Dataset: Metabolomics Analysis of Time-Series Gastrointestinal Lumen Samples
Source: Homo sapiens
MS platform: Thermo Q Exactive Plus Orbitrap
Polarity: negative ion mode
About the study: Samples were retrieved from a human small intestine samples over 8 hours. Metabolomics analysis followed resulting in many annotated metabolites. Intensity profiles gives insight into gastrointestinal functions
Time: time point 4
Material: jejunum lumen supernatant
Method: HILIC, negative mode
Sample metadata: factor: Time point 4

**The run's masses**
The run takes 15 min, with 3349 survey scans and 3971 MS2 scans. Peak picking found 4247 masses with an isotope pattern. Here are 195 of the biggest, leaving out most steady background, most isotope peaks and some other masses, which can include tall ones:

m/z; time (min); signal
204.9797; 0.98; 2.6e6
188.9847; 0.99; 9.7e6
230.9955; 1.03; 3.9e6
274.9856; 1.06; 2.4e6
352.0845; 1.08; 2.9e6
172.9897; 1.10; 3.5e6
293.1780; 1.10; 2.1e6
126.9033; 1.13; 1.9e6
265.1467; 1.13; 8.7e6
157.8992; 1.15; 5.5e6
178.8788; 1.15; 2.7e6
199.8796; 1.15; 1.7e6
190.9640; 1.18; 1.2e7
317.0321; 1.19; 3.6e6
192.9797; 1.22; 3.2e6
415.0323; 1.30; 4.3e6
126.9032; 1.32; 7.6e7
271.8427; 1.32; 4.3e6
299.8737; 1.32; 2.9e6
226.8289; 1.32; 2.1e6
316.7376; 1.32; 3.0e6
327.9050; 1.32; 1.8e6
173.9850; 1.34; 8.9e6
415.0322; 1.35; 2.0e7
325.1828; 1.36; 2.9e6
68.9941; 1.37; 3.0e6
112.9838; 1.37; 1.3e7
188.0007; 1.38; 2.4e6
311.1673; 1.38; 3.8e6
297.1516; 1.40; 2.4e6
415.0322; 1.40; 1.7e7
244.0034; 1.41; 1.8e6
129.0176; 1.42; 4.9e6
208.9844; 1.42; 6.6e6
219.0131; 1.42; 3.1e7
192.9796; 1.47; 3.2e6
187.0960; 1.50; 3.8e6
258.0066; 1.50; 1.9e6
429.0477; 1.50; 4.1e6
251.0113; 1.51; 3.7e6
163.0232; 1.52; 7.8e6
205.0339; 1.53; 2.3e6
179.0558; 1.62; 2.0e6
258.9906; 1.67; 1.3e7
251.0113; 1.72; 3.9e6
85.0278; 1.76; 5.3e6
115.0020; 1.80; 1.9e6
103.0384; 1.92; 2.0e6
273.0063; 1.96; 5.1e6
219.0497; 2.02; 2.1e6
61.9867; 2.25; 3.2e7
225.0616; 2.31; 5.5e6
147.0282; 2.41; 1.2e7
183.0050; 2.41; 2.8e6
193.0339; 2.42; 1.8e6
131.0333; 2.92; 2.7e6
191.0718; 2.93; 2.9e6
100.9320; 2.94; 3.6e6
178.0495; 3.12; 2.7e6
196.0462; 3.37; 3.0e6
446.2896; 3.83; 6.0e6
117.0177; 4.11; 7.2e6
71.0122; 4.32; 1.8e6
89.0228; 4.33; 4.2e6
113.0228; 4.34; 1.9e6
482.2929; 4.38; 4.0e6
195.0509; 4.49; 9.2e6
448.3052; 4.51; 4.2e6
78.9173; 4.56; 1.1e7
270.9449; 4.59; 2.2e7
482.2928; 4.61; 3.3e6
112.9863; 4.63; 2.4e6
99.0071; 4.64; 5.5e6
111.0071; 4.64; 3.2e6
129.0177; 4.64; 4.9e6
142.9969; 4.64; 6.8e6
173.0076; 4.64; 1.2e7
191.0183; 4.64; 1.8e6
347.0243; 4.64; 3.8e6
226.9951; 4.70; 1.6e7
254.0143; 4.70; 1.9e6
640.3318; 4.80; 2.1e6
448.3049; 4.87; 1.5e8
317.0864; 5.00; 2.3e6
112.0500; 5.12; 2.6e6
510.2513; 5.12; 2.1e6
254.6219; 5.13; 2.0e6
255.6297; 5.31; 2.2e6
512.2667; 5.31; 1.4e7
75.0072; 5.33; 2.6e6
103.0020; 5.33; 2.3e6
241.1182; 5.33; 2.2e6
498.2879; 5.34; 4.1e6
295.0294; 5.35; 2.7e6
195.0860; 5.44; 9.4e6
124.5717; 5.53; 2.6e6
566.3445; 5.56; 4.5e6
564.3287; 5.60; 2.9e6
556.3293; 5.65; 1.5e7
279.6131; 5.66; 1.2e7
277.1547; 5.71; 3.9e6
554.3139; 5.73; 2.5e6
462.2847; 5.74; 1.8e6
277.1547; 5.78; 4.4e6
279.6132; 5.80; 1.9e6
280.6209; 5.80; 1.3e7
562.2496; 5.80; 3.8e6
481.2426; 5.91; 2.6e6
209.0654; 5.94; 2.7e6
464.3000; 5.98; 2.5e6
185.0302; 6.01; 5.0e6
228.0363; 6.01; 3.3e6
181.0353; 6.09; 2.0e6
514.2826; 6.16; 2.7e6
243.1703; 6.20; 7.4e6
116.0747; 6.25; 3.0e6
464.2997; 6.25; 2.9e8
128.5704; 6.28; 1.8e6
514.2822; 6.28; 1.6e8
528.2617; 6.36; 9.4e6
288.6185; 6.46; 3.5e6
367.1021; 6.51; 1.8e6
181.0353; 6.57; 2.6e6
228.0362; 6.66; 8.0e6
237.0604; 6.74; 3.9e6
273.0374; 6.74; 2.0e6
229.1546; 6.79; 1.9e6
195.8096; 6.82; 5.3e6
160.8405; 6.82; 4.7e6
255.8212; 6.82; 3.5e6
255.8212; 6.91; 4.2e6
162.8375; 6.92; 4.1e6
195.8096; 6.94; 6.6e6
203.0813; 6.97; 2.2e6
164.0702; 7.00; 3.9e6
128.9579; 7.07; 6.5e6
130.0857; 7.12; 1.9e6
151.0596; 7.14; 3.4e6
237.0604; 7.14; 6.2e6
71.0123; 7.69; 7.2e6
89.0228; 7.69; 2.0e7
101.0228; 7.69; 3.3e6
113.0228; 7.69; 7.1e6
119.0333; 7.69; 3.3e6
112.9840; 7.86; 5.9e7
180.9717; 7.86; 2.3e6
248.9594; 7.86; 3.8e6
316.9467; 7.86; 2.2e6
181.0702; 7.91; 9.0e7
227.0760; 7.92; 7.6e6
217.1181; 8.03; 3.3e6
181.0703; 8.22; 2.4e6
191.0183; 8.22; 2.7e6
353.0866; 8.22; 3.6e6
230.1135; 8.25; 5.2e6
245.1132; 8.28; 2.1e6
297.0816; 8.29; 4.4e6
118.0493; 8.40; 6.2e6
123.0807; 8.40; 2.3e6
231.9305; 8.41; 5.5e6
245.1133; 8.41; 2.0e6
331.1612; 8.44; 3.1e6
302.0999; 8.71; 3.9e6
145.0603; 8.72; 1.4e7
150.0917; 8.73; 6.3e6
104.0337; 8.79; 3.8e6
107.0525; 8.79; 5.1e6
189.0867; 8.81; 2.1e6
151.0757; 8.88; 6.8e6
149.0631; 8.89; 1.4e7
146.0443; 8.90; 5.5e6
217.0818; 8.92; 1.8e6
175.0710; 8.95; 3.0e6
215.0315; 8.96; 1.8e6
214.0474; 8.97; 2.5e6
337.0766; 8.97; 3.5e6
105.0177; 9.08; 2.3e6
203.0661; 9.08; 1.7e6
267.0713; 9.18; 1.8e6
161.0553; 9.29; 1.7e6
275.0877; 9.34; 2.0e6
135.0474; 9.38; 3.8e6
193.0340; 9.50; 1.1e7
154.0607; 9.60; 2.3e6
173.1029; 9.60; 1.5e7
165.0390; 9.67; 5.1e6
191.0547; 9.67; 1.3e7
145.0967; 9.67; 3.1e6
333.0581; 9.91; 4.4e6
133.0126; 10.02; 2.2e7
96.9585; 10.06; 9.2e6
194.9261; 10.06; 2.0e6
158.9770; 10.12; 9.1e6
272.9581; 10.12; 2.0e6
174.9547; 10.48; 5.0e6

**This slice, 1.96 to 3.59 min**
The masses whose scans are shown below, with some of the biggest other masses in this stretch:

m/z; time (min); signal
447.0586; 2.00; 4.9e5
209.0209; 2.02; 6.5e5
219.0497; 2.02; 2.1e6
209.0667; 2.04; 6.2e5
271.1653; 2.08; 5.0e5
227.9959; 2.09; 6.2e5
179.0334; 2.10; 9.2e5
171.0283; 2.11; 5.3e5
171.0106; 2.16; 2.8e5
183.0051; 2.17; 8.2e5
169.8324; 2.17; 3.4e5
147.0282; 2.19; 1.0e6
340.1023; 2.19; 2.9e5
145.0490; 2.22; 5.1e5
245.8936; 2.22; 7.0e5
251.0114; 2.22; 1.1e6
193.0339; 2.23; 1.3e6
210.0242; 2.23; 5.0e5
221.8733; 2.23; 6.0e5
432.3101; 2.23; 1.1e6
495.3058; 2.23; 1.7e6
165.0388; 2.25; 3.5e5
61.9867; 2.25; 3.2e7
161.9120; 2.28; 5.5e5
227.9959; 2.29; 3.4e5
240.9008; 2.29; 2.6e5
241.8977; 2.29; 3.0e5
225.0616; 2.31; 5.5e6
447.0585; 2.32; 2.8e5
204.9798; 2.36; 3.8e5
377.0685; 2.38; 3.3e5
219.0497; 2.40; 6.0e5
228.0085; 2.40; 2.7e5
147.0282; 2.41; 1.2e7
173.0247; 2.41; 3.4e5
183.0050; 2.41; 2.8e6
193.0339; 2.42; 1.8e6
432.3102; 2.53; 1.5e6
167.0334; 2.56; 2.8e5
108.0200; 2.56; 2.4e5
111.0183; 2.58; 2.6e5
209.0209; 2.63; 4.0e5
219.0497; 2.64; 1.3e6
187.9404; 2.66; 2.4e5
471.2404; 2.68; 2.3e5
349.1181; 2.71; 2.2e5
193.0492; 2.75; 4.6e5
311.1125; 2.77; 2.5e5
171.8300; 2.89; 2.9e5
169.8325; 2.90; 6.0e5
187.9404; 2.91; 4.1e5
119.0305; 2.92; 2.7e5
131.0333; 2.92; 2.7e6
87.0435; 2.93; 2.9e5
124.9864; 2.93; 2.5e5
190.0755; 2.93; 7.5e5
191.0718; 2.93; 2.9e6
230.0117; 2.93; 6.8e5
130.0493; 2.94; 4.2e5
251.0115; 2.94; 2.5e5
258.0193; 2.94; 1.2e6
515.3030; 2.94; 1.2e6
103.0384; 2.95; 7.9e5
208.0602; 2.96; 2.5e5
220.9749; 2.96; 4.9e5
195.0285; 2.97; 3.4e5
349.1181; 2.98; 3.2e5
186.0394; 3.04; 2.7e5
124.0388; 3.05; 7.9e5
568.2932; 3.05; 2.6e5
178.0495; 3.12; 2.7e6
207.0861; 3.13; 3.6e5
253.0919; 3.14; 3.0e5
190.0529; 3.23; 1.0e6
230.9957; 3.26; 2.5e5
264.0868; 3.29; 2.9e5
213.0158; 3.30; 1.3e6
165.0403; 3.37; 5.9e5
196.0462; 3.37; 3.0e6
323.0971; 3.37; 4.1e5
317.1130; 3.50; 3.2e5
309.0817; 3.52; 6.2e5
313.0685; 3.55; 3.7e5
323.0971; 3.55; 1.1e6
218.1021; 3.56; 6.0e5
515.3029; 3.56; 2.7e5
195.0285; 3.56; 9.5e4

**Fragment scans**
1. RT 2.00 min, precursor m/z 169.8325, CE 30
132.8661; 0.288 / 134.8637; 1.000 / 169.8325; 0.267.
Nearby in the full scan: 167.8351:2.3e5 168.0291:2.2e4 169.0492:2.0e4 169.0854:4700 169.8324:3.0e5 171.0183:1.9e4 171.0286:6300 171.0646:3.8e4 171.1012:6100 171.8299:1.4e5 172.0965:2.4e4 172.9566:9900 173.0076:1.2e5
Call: Likely inorganic or metal-containing ion.

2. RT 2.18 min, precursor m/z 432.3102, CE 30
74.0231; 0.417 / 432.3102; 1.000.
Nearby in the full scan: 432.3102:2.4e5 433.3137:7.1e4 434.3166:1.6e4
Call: [M-H]- of C26H43NO4; probably Glycolithocholic acid, CC(CCC(=O)NCC(=O)O)C1CCC2C3CCC4CC(O)CCC4(C)C3CCC12C or a near isomer. Likely class: Steroids and steroid derivatives.
Fragment ions:
- 432.3102 C26H42NO4- (precursor)
- 74.0231 C2H4NO2-
Ranked candidates for C26H43NO4 [M-H]-:
- Glycolithocholic acid, CC(CCC(=O)NCC(=O)O)C1CCC2C3CCC4CC(O)CCC4(C)C3CCC12C 34%
- CC(CC(O)C(=O)NCC(=O)O)C1CCC2C3CCC4CCCCC4(C)C3CCC12C 3%
- none of these 63%

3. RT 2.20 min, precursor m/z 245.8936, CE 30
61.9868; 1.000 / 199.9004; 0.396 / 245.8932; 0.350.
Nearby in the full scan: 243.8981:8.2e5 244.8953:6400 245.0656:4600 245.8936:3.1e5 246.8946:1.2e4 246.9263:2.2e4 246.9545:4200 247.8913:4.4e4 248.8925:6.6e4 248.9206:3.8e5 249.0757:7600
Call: Best ion formula, uncertain: C7H2BrClNO2-. A better scan would help confirm this. Some main peaks are unassigned, so the spectrum may be mixed.

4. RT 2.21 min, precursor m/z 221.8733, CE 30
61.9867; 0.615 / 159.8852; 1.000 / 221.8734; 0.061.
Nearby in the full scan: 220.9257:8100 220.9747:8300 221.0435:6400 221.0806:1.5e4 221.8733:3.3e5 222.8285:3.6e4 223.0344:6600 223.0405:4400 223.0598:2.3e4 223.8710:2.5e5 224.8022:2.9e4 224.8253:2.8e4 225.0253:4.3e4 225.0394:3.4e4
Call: Likely inorganic or metal-containing ion.

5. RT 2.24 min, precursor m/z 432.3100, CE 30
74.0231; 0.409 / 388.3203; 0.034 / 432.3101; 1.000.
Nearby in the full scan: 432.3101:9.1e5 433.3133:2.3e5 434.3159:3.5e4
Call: [M-H]- of C26H43NO4; probably Glycolithocholic acid, CC(CCC(=O)NCC(=O)O)C1CCC2C3CCC4CC(O)CCC4(C)C3CCC12C or a near isomer. Likely class: Steroids and steroid derivatives.
Fragment ions:
- 432.3101 C26H42NO4- (precursor)
- 388.3203 C25H42NO2- loss of CO2
- 74.0231 C2H4NO2-
Ranked candidates for C26H43NO4 [M-H]-:
- Glycolithocholic acid, CC(CCC(=O)NCC(=O)O)C1CCC2C3CCC4CC(O)CCC4(C)C3CCC12C 21%
- CC(CC(O)C(=O)NCC(=O)O)C1CCC2C3CCC4CCCCC4(C)C3CCC12C 7%
- none of these 72%

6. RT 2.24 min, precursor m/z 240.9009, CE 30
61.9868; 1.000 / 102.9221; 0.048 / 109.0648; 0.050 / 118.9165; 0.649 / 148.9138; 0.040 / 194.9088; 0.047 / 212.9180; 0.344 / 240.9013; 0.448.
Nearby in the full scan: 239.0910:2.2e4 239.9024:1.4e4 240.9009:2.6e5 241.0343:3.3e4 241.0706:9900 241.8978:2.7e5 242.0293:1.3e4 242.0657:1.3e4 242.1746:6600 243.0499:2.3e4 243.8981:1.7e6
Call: Likely inorganic or metal-containing ion.

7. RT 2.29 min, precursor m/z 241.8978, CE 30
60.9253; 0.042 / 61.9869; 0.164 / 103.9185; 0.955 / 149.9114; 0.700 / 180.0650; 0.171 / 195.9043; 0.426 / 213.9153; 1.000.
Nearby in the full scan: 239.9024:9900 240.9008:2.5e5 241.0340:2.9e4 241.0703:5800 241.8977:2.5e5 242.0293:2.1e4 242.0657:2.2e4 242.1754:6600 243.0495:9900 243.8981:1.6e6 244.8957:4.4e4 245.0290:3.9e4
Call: Likely inorganic or metal-containing ion.

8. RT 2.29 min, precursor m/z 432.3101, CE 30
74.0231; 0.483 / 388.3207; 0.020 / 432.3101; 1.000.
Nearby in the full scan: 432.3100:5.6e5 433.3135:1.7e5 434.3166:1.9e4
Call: [M-H]- of C26H43NO4, probably Glycolithocholic acid, CC(CCC(=O)NCC(=O)O)C1CCC2C3CCC4CC(O)CCC4(C)C3CCC12C. Likely class: Steroids and steroid derivatives.
Fragment ions:
- 432.3101 C26H42NO4- (precursor)
- 388.3207 C25H42NO2- loss of CO2
- 74.0231 C2H4NO2- glycinate
Ranked candidates for C26H43NO4 [M-H]-:
- Glycolithocholic acid, CC(CCC(=O)NCC(=O)O)C1CCC2C3CCC4CC(O)CCC4(C)C3CCC12C 74%
- none of these 26%

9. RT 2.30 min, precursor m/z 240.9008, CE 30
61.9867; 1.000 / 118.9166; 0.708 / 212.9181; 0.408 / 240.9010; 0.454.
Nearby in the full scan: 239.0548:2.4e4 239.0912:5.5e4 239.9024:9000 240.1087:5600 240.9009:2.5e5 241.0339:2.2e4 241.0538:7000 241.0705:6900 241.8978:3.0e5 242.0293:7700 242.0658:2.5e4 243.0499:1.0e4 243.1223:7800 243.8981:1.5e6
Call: Likely inorganic or metal-containing ion.

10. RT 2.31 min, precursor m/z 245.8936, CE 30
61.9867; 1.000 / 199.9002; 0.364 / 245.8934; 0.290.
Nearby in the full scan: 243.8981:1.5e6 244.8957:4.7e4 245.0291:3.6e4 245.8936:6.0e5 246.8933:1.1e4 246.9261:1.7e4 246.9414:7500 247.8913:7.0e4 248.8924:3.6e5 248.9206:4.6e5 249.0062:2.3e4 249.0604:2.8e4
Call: Best ion formula, uncertain: C7H2BrClNO2-. A better scan would help confirm this. Some main peaks are unassigned, so the spectrum may be mixed.

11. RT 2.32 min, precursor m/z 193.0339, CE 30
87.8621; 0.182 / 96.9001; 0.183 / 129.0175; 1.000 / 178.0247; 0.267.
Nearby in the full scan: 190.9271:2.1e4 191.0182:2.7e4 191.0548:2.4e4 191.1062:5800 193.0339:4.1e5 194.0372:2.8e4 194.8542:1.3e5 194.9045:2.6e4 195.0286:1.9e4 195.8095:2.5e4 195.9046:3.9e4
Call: Composition C6H9O7-; not identified further. A better scan would help confirm this.
Fragment ions:
- 129.0175 C5H5O4- loss of CH2O2 + H2O

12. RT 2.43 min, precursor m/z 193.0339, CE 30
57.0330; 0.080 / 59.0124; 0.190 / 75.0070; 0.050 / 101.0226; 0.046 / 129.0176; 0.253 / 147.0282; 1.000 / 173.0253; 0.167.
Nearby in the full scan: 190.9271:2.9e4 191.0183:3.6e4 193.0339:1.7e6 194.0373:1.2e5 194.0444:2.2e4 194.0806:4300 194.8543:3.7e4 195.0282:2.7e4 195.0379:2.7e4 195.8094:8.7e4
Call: C5H8O5, seen as [M+HCOO]-. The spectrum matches Ribono-1,4-lactone, O=C1OC(CO)C(O)C1O (MSI level 2). Belongs to Organic oxygen compounds / Organooxygen compounds.
Fragment ions:
- 147.0282 C5H7O5- loss of CH2O2
- 129.0176 C5H5O4- loss of CH2O2 + H2O
- 101.0226 C4H5O3- loss of C2H4O4
- 75.0070 C2H3O3-
- 59.0124 C2H3O2- acetate or sugar cross-ring ion
- 57.0330 C3H5O-

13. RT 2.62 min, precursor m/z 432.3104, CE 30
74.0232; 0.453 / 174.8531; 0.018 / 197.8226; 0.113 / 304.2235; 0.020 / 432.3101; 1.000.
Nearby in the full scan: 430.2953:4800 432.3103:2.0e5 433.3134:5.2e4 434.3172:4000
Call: [M-H]- of C26H43NO4; probably Glycolithocholic acid, CC(CCC(=O)NCC(=O)O)C1CCC2C3CCC4CC(O)CCC4(C)C3CCC12C or a near isomer. Likely class: Steroids and steroid derivatives.
Fragment ions:
- 432.3101 C26H42NO4- (precursor)
- 304.2235 C19H30NO2-
- 74.0232 C2H4NO2-
Ranked candidates for C26H43NO4 [M-H]-:
- Glycolithocholic acid, CC(CCC(=O)NCC(=O)O)C1CCC2C3CCC4CC(O)CCC4(C)C3CCC12C 36%
- COC1CC2C(CCC3CCCCC32C)C2CCC(CCCC(=O)NCC(=O)O)C12C 5%
- CC(CCC(=O)NCC(=O)O)C1CCC2C3C(O)CC4CCCCC4(C)C3CCC12C (in silico) 3%
- CC(CC(O)C(=O)NCC(=O)O)C1CCC2C3CCC4CCCCC4(C)C3CCC12C 3%
- none of these 53%

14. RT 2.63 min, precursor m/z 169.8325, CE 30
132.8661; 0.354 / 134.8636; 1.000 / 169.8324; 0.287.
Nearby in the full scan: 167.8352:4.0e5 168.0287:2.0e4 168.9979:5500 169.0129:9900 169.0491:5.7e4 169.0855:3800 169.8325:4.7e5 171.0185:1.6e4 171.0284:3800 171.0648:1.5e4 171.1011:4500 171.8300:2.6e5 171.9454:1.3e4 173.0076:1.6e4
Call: Likely inorganic or metal-containing ion. A better scan would help confirm this.

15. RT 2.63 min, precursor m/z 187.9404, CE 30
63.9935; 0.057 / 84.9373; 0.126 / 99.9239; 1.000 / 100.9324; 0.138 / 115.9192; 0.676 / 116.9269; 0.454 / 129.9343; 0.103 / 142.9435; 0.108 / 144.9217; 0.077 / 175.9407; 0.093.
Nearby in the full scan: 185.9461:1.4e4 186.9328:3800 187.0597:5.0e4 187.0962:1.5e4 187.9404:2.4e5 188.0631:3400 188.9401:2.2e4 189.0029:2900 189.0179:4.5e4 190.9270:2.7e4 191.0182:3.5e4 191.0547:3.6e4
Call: Likely inorganic or metal-containing ion.

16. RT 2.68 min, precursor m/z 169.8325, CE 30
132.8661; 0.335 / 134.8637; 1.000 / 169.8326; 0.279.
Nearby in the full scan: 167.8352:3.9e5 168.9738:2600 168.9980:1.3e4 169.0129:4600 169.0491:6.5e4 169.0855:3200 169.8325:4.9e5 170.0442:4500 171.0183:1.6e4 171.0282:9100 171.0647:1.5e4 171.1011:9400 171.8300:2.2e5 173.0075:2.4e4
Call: Likely inorganic or metal-containing ion. A better scan would help confirm this.

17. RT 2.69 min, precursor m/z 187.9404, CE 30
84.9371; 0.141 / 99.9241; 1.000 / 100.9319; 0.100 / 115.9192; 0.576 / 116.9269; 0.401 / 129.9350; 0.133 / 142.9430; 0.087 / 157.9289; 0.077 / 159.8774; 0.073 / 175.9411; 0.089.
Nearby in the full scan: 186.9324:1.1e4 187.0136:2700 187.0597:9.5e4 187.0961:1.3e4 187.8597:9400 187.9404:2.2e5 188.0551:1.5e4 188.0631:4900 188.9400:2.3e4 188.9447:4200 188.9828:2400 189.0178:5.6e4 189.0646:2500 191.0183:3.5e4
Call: Likely inorganic or metal-containing ion.

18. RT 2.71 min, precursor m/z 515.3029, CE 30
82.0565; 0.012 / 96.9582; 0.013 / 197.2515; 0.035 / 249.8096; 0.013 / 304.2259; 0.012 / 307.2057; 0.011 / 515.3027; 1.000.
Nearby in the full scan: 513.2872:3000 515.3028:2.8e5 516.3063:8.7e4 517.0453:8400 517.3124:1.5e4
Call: Composition C27H47O7S-; not identified further. A better scan would help confirm this.

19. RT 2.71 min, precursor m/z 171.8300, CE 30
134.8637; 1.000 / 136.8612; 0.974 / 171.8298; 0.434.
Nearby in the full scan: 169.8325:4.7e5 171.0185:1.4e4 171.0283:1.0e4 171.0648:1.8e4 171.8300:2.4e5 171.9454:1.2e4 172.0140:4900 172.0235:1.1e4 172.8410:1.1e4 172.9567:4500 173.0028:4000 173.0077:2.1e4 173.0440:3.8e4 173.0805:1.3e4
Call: Likely inorganic or metal-containing ion. A better scan would help confirm this.

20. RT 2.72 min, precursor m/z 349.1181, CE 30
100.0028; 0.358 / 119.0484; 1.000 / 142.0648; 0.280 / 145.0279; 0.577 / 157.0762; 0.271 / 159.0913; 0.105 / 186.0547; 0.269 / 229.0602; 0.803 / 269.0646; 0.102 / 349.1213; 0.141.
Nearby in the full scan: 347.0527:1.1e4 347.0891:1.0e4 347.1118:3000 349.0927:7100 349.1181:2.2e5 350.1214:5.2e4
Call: [M-H]- of C20H18N2O4, probably O=C(C=Cc1ccc(O)cc1)NC(Cc1c[nH]c2ccccc12)C(=O)O. Likely class: Carboxylic acids and derivatives.
Fragment ions:
- 229.0602 C12H9N2O3-
- 186.0547 C11H8NO2-
- 159.0913 C10H11N2-
- 157.0762 C10H9N2-
- 145.0279 C9H5O2-
- 142.0648 C10H8N-
- 119.0484 C8H7O-
- 100.0028 C3H2NO3-
Ranked candidates for C20H18N2O4 [M-H]-:
- O=C(C=Cc1ccc(O)cc1)NC(Cc1c[nH]c2ccccc12)C(=O)O 74%
- none of these 26%

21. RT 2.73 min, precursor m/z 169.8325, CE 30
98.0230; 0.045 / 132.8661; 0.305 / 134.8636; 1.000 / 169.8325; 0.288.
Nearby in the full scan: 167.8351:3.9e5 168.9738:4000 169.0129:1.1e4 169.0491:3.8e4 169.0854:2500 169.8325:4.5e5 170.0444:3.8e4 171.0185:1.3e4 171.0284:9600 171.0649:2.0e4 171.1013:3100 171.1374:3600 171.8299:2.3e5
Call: Likely inorganic or metal-containing ion. A better scan would help confirm this.

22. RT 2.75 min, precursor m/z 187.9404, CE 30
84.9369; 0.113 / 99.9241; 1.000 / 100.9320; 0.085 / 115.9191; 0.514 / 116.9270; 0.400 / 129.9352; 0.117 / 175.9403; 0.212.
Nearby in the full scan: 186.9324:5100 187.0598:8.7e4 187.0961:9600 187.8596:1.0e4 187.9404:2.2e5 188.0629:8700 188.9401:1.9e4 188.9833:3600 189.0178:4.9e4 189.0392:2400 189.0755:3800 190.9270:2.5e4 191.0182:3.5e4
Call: Likely inorganic or metal-containing ion.

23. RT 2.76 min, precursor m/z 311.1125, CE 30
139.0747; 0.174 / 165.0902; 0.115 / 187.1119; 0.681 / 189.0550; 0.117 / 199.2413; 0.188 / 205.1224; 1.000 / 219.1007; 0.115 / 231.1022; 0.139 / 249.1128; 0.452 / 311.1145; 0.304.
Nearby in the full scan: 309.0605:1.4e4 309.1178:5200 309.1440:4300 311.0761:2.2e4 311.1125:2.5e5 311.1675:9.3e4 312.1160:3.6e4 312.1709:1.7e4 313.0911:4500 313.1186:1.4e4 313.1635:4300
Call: Ion C15H19O7-, likely [M-H]- of C15H20O7; structure open.
Fragment ions:
- 249.1128 C14H17O4- loss of CH2O3
- 231.1022 C14H15O3- loss of CH4O4
- 219.1007 C13H15O3- loss of C2H4O4
- 205.1224 C13H17O2-
- 189.0550 C11H9O3-
- 187.1119 C13H15O-
- 165.0902 C10H13O2-
- 139.0747 C8H11O2-

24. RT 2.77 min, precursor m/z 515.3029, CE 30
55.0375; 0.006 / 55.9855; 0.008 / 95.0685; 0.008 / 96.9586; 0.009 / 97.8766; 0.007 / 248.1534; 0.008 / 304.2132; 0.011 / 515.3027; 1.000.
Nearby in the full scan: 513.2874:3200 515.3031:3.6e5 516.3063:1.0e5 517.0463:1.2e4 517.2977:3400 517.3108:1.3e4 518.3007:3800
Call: Composition C27H47O7S-; not identified further. A better scan would help confirm this.

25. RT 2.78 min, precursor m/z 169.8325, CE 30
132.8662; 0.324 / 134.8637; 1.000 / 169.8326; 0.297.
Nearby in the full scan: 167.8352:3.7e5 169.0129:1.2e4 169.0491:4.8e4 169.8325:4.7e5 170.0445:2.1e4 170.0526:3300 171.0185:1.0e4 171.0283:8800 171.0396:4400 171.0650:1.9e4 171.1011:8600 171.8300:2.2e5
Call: Likely inorganic or metal-containing ion. A better scan would help confirm this.

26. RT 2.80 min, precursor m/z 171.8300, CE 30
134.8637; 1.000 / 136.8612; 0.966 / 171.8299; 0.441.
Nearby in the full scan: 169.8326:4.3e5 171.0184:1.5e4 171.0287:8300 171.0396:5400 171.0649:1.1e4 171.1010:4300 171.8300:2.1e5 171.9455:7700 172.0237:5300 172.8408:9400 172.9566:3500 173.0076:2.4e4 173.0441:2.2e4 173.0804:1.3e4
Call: Likely inorganic or metal-containing ion. A better scan would help confirm this.

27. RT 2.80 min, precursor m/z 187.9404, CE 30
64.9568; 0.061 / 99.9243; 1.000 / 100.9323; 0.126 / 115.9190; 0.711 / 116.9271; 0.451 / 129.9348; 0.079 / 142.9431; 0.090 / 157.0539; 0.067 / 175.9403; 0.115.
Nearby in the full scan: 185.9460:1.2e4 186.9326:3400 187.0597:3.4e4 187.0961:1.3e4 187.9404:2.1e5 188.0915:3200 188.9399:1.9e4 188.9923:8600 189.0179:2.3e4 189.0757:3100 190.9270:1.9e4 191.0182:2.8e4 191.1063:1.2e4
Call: Likely inorganic or metal-containing ion.

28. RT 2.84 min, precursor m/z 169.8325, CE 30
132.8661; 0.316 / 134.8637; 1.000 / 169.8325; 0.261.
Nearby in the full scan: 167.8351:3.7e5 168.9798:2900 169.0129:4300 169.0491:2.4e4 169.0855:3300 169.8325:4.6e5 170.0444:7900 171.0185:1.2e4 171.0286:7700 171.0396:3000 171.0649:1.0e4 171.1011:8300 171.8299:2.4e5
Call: Likely inorganic or metal-containing ion. A better scan would help confirm this.

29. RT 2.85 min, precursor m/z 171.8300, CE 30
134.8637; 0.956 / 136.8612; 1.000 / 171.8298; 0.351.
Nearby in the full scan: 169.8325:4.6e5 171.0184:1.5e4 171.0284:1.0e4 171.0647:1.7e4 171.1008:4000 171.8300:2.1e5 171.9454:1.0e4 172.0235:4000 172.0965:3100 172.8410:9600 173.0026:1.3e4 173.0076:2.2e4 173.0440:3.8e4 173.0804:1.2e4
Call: Likely inorganic or metal-containing ion. A better scan would help confirm this.

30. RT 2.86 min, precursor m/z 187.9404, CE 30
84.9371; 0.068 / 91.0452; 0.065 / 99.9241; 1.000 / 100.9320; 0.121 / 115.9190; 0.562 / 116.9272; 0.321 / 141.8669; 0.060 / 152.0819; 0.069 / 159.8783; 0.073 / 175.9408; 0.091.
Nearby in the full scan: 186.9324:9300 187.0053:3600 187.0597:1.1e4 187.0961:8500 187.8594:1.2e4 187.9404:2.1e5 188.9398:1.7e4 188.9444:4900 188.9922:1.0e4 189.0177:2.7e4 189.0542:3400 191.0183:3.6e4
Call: Likely inorganic or metal-containing ion.

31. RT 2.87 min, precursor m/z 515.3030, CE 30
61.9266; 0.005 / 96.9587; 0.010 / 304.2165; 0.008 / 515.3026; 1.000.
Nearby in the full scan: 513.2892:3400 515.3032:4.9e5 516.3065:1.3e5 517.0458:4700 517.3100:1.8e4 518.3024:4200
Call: Composition C27H47O7S-; not identified further. A better scan would help confirm this.

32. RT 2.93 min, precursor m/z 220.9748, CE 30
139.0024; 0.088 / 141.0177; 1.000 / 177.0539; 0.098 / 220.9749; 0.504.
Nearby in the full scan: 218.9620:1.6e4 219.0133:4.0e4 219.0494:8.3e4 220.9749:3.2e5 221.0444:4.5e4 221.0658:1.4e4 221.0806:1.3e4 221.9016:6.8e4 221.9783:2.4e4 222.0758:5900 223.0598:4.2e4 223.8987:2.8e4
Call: Ion C6H5O7S-, likely [M-H]- of C6H6O7S; structure open. Likely class: Organic sulfuric acids and derivatives.
Fragment ions:
- 220.9749 C6H5O7S- (precursor)
- 141.0177 C6H5O4- loss of SO3
Ranked candidates for C6H6O7S [M-H]-:
- O=S(=O)(O)Oc1cc(O)c(O)c(O)c1 (in silico) 4%
- O=S(=O)(O)Oc1ccc(O)c(O)c1O (in silico) 4%
- (2,4,6-trihydroxyphenyl) hydrogen sulfate, O=S(=O)(O)Oc1c(O)cc(O)cc1O (in silico) 3%
- none of these 89%

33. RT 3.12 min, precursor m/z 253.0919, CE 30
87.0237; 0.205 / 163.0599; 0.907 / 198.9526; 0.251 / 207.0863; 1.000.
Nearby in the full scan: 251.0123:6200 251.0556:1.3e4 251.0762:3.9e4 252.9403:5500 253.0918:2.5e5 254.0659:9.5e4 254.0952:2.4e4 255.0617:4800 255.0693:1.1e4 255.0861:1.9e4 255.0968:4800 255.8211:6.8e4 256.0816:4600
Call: Composition C9H17O8-; not identified further.
Fragment ions:
- 207.0863 C8H15O6- loss of CH2O2
- 163.0599 C6H11O5- loss of C3H6O3

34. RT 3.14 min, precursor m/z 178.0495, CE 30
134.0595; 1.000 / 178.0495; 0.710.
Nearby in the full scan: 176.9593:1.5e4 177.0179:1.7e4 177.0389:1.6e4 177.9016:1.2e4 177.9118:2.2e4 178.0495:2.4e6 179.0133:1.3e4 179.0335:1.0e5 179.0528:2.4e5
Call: Ion C9H8NO3-, likely [M-H]- of C9H9NO3; structure open.
Fragment ions:
- 178.0495 C9H8NO3- (precursor)
- 134.0595 C8H8NO- loss of CO2
Ranked candidates for C9H9NO3 [M-H]-:
- Hippuric acid, O=C(O)CNC(=O)c1ccccc1 34%
- 4-Acetamidobenzoic acid, CC(=O)Nc1ccc(C(=O)O)cc1 13%
- none of these 53%

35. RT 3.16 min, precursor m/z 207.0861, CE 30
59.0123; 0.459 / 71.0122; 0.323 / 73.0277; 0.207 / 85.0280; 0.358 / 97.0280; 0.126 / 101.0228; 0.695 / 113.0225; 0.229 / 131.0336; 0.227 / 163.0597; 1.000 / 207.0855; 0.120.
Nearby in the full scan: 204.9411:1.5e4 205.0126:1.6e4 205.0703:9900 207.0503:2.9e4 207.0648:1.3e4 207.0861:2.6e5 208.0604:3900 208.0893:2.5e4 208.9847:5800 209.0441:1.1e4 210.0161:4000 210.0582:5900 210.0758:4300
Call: Appears at about the same time as scan 33, whose fragments include this mass, so it may be a piece broken off in the ion source. Without that clue: Ion C8H15O6-, likely [M-H]- of C8H16O6; structure open.
Fragment ions:
- 207.0855 C8H15O6- (precursor)
- 163.0597 C6H11O5- loss of C2H4O
- 131.0336 C5H7O4- loss of C3H8O2
- 113.0225 C5H5O3-
- 101.0228 C4H5O3-
- 97.0280 C5H5O2-
- 85.0280 C4H5O2-
- 73.0277 C3H5O2-
- 71.0122 C3H3O2-
- 59.0123 C2H3O2-
Ranked candidates for C8H16O6 [M-H]-:
- 6-ethenoxyhexane-1,2,3,4,5-pentol, C=COCC(O)C(O)C(O)C(O)CO 44%
- CC1OCC(O)C(C(O)C(O)CO)O1 4%
- 1-(1,3-dioxolan-2-yl)pentane-1,2,3,4-tetrol, CC(O)C(O)C(O)C(O)C1OCCO1 3%
- none of these 49%

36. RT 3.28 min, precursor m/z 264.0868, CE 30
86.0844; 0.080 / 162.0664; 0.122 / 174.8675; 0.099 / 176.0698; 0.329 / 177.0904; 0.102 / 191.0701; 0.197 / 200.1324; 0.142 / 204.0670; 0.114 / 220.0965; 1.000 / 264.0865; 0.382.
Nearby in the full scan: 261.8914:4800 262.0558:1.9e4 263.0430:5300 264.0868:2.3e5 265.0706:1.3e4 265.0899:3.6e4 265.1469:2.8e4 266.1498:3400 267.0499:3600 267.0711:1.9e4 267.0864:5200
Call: Composition C13H14NO5-; not identified further.
Fragment ions:
- 264.0865 C13H14NO5- (precursor)
- 220.0965 C12H14NO3- loss of CO2
- 191.0701 C11H11O3- loss of C2H3NO2
- 177.0904 C11H13O2- loss of C2HNO3
- 176.0698 C10H10NO2- loss of C3H4O3

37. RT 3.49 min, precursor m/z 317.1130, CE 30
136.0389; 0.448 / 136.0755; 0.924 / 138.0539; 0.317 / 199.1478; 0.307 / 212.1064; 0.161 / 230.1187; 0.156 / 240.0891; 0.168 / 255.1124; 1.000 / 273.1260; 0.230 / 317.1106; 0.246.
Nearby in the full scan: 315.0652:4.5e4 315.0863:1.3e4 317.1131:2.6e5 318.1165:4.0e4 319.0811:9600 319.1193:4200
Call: Ion C16H17N2O5-, likely [M-H]- of C16H18N2O5; structure open.
Fragment ions:
- 317.1106 C16H17N2O5- (precursor)
- 255.1124 C15H15N2O2- loss of CH2O3
- 212.1064 C14H14NO-
- 138.0539 C7H8NO2-
- 136.0755 C8H10NO-
- 136.0389 C7H6NO2-
Ranked candidates for C16H18N2O5 [M-H]-:
- C=CC1=C(C)C(=O)NC1(O)C=C1NC(=O)C(CCC(=O)O)=C1C 16%
- C=CC1=C(C)C(O)(C=C2NC(=O)C(CCC(=O)O)=C2C)NC1=O 11%
- C=CC1=C(C)C(=CC2(O)NC(=O)C(CCC(=O)O)=C2C)NC1=O 5%
- none of these 68%

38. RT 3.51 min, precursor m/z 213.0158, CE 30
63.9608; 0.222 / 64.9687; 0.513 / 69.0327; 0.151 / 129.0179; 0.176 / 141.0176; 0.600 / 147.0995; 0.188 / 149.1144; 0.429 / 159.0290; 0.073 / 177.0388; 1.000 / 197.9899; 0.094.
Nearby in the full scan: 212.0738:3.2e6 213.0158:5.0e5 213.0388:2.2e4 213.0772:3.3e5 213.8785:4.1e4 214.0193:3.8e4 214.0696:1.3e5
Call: Composition C6H10ClO6-; not identified further.
Fragment ions:
- 177.0388 C6H9O6- loss of HCl
- 159.0290 C6H7O5-
- 141.0176 C6H5O4-
- 129.0179 C5H5O4-
- 69.0327 C4H5O-
Ranked candidates:
- Glucono-1,5-lactone, O=C1OC(CO)C(O)C(O)C1O as [M+Cl]- 8%
- 1-chlorocyclohexane-1,2,3,4,5,6-hexol, OC1C(O)C(O)C(O)(Cl)C(O)C1O as [M-H]- 7%
- myo-inosose-5, O=C1C(O)C(O)C(O)C(O)C1O as [M+Cl]- 4%
- none of these 81%

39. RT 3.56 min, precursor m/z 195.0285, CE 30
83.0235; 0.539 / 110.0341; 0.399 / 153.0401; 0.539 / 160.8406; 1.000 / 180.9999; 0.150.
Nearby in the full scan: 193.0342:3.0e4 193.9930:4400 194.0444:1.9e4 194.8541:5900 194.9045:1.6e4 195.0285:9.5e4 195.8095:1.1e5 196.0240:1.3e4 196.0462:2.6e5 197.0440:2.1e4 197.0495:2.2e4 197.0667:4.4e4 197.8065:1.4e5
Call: Best ion formula, uncertain: C7H8NaO5-. Another ion of the same compound would help confirm this. Some main peaks are unassigned, so the spectrum may be mixed.

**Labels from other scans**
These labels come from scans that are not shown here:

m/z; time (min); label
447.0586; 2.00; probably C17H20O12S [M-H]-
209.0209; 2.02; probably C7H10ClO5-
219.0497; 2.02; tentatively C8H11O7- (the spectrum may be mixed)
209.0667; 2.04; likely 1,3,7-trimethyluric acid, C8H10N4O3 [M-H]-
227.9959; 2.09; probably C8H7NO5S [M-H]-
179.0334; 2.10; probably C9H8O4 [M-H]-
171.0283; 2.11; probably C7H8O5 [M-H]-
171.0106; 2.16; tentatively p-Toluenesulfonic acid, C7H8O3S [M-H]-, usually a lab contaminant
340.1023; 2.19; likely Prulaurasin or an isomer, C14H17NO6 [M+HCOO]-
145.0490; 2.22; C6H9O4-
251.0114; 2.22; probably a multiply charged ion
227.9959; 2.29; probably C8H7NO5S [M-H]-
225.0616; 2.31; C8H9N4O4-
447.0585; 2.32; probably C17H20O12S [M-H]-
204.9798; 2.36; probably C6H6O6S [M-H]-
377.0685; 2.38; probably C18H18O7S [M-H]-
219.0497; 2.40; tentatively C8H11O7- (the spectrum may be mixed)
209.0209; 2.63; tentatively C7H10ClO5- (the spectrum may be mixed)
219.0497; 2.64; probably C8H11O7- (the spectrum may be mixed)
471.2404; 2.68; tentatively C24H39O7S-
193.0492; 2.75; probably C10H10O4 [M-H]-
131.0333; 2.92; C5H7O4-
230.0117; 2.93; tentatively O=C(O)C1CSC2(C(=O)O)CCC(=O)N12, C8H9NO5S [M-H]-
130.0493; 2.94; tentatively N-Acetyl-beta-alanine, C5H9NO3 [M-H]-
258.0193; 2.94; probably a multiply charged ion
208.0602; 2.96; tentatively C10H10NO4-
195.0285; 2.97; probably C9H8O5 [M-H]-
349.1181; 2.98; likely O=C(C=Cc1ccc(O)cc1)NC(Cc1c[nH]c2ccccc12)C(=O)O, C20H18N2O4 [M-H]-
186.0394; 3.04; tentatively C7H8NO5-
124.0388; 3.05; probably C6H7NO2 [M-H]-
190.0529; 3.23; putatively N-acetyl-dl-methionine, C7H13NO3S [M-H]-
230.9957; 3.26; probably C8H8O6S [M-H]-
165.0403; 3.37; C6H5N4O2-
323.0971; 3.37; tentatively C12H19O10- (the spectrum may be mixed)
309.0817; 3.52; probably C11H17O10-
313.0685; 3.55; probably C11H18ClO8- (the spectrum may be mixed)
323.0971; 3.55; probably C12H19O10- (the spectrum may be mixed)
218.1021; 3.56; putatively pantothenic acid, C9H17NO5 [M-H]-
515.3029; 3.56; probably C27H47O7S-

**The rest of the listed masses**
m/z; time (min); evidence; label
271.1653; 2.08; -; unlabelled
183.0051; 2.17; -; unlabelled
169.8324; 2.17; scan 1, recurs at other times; probably an inorganic or metal-containing ion (perhaps background, or a peak's tail)
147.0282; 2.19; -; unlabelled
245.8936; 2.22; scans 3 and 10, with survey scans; probably an isotope peak of 243.8981, and not the ion that its scan alone suggests
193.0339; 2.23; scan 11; probably C6H9O7-
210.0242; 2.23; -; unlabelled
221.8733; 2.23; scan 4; probably an inorganic or metal-containing ion
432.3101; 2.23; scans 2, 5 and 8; likely Glycolithocholic acid or an isomer, C26H43NO4 [M-H]-
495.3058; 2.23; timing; probably [M+NO3]- of the molecule that gives 432.3101 (likely Glycolithocholic acid or an isomer)
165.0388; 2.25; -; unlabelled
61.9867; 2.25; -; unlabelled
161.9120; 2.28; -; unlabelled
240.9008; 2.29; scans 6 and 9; probably an inorganic or metal-containing ion
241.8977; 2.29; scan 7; probably an inorganic or metal-containing ion
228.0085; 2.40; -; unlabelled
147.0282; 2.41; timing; probably [M-H]- of the molecule that gives 193.0339 (putatively Ribono-1,4-lactone)
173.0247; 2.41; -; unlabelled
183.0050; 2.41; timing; probably [M+Cl]- of the molecule that gives 193.0339 (putatively Ribono-1,4-lactone)
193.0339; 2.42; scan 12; putatively Ribono-1,4-lactone, C5H8O5 [M+HCOO]-
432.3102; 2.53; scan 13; likely Glycolithocholic acid or an isomer, C26H43NO4 [M-H]-
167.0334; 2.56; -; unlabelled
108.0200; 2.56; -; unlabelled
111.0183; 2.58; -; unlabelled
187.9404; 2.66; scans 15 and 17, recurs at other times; probably an inorganic or metal-containing ion (perhaps background, or a peak's tail)
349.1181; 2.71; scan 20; likely O=C(C=Cc1ccc(O)cc1)NC(Cc1c[nH]c2ccccc12)C(=O)O, C20H18N2O4 [M-H]-
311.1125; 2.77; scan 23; probably C15H20O7 [M-H]-
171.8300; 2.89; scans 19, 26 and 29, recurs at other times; probably an inorganic or metal-containing ion (perhaps background, or a peak's tail)
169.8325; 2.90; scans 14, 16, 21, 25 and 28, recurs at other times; probably an inorganic or metal-containing ion (perhaps background, or a peak's tail)
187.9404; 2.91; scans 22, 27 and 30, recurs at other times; probably an inorganic or metal-containing ion (perhaps background, or a peak's tail)
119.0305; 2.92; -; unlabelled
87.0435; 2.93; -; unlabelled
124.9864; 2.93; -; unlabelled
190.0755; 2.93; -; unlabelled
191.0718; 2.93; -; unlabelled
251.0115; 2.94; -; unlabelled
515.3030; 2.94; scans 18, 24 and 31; probably C27H47O7S-
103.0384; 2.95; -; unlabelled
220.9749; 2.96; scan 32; probably C6H6O7S [M-H]-
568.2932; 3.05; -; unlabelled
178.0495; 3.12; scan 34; probably C9H9NO3 [M-H]-
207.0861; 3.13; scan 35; probably C8H16O6 [M-H]-
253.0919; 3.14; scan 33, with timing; probably [M+HCOO]- of the molecule that gives 207.0861 (C8H16O6)
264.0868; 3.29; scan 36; C13H14NO5-
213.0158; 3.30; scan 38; C6H10ClO6-
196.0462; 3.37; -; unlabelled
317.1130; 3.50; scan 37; probably C16H18N2O5 [M-H]-
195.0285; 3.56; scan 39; tentatively C7H8NaO5- (the spectrum may be mixed)

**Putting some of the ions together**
- At 2.23 min, 2 masses probably come from one molecule, likely Glycolithocholic acid or an isomer (C26H43NO4): 432.3101 [M-H]- and 495.3058 [M+NO3]-.
- At 2.42 min, 3 masses probably come from one molecule, putatively Ribono-1,4-lactone (C5H8O5): 193.0339 [M+HCOO]-, 147.0282 [M-H]- and 183.0050 [M+Cl]-.
- At 3.13 min, 2 masses probably come from one molecule, C8H16O6: 207.0861 [M-H]- and 253.0919 [M+HCOO]-.